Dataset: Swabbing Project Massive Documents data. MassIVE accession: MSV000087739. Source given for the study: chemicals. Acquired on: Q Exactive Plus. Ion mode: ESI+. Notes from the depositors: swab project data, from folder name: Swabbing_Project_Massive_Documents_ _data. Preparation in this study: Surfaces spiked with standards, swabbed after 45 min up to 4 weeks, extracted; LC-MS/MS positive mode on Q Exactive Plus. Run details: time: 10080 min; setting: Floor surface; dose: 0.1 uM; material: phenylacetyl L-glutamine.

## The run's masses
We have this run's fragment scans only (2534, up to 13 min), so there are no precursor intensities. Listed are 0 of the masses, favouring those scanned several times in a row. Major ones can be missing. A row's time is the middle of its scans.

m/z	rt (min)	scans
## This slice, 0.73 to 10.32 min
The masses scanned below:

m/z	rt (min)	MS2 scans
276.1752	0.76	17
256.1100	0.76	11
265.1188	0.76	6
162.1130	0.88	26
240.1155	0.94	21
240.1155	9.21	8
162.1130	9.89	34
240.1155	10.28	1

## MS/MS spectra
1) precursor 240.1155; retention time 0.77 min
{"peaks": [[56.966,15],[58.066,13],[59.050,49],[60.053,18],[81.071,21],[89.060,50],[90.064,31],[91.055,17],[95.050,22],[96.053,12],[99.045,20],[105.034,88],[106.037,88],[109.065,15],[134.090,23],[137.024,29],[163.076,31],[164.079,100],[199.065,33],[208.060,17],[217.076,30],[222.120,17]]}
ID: By mass alone: 95.050 C6H7O+, 91.055 C7H7+, 81.071 C6H9+, 59.050 C3H7O+, 58.066 C3H8N+. Often a marker: 91.055 (benzyl or tropylium); isomers are possible.

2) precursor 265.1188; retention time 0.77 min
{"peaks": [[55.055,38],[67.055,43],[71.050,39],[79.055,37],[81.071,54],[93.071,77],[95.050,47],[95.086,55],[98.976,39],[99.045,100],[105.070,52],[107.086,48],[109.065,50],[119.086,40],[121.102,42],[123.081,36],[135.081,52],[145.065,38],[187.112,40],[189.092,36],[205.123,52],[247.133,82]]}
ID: Ion formula C13H17N2O4+; adduct and structure open. This scan alone may not settle the call. Confidence 0.93.
Peaks: 55.055 C4H7+; 67.055 C5H7+; 71.050 C4H7O+; 79.055 C6H7+; 81.071 C6H9+; 93.071 C7H9+; 95.050 C6H7O+; 95.086 C7H11+; 99.045 C5H7O2+; 105.070 C8H9+; 107.086 C8H11+; 109.065 C7H9O+; 119.086 C9H11+; 123.081 C8H11O+; 135.081 C9H11O+; 145.065 C10H9O+; 189.092 C12H13O2+

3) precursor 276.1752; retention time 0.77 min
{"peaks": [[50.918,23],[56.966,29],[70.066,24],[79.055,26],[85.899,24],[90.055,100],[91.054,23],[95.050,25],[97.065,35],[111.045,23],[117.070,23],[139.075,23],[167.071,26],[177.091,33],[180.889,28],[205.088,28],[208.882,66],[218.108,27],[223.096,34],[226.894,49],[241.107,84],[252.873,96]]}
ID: By mass alone: 117.070 C9H9+, 97.065 C6H9O+, 91.054 C7H7+, 90.055 C3H8NO2+, 79.055 C6H7+, 70.066 C4H8N+. Often a marker: 91.054 (benzyl or tropylium), 70.066 (proline immonium); isomers are possible.

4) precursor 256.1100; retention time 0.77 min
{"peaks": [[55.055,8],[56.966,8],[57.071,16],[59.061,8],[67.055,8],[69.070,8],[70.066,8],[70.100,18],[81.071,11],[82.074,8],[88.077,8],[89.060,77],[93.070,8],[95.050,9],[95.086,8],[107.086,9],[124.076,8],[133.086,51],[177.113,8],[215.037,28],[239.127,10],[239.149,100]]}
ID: Reads as iron adduct ion (FeC10H25O2Na+). This scan alone may not settle the call. Confidence 0.78.

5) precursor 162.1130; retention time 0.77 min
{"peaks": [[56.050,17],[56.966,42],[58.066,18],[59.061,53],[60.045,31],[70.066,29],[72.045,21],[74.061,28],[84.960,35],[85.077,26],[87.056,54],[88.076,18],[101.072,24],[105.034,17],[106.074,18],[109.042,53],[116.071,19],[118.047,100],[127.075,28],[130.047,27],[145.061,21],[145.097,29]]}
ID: Best ion formula, uncertain: C7H16NO3+. Some main peaks are unassigned, so the spectrum may be mixed.

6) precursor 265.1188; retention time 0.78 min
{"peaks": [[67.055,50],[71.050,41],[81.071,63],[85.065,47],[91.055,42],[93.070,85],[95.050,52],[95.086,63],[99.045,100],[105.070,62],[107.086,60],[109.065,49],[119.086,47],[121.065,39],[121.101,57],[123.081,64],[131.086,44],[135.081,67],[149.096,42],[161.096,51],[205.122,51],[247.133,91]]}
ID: Ion formula C13H17N2O4+; adduct and structure open. This scan alone may not settle the call. Confidence 0.93.
Peaks: 67.055 C5H7+; 71.050 C4H7O+; 81.071 C6H9+; 85.065 C5H9O+; 91.055 C7H7+; 93.070 C7H9+; 95.050 C6H7O+; 95.086 C7H11+; 99.045 C5H7O2+; 105.070 C8H9+; 107.086 C8H11+; 109.065 C7H9O+; 119.086 C9H11+; 121.065 C8H9O+; 123.081 C8H11O+; 131.086 C10H11+; 135.081 C9H11O+; 149.096 C10H13O+; 161.096 C11H13O+

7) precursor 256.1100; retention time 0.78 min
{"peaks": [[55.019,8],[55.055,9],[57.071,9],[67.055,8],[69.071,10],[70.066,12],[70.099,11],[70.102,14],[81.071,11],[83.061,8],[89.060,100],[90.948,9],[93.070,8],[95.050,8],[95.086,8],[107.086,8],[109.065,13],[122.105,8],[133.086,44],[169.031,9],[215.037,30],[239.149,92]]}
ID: Reads as iron adduct ion (FeC10H25O2Na+). This scan alone may not settle the call. Confidence 0.77.

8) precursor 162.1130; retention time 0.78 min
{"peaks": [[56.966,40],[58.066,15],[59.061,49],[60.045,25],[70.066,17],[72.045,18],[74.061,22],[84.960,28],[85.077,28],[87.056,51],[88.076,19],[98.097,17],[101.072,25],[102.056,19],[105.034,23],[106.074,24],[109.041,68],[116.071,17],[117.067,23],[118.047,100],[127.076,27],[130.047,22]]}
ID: Best ion formula, uncertain: C7H16NO3+. Some main peaks are unassigned, so the spectrum may be mixed.

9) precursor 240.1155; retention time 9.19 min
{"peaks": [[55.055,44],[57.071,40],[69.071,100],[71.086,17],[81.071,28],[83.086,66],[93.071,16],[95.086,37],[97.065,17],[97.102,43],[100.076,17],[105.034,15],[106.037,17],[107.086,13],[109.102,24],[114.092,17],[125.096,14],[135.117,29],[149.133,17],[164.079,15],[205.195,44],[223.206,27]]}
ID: Best ion formula, uncertain: C13H19ClNO+. Confidence 0.53.
Peaks: 55.055 C4H7+; 57.071 C4H9+; 69.071 C5H9+; 71.086 C5H11+; 81.071 C6H9+; 83.086 C6H11+; 93.071 C7H9+; 95.086 C7H11+; 97.065 C6H9O+; 97.102 C7H13+; 100.076 C5H10NO+; 105.034 C7H5O+; 107.086 C8H11+; 109.102 C8H13+; 114.092 C6H12NO+; 125.096 C8H13O+; 135.117 C10H15+; 149.133 C11H17+

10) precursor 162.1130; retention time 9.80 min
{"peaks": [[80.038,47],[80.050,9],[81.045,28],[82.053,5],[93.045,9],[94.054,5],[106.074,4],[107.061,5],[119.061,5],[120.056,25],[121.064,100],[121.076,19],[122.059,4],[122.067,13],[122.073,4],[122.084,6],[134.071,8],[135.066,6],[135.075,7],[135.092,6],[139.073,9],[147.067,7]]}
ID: Ion formula C7H16NO3+; adduct and structure open. This scan alone may not settle the call. Some main peaks are unassigned, so the spectrum may be mixed.

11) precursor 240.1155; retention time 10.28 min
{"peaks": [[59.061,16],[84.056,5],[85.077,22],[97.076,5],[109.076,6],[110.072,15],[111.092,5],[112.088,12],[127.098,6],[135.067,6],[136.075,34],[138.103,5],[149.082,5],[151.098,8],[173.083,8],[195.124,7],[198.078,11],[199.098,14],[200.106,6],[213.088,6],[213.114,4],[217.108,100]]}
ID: By mass alone: 111.092 C6H11N2+, 109.076 C6H9N2+, 85.077 C4H9N2+, 59.061 C2H7N2+.

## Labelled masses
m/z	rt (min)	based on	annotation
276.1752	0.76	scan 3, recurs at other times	unlabelled (perhaps background, or a peak's tail)
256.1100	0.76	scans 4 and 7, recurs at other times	probably an iron adduct ion (perhaps background, or a peak's tail)
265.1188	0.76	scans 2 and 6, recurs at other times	probably C13H17N2O4+ (perhaps background, or a peak's tail)
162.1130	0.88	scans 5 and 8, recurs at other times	tentatively C7H16NO3+ (the spectrum may be mixed) (perhaps background, or a peak's tail)
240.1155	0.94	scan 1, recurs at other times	unlabelled (perhaps background, or a peak's tail)
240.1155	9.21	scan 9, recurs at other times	tentatively C13H19ClNO+ (perhaps background, or a peak's tail)
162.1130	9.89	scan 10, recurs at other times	probably C7H16NO3+ (the spectrum may be mixed) (perhaps background, or a peak's tail)
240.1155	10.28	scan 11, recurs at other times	unlabelled (perhaps background, or a peak's tail)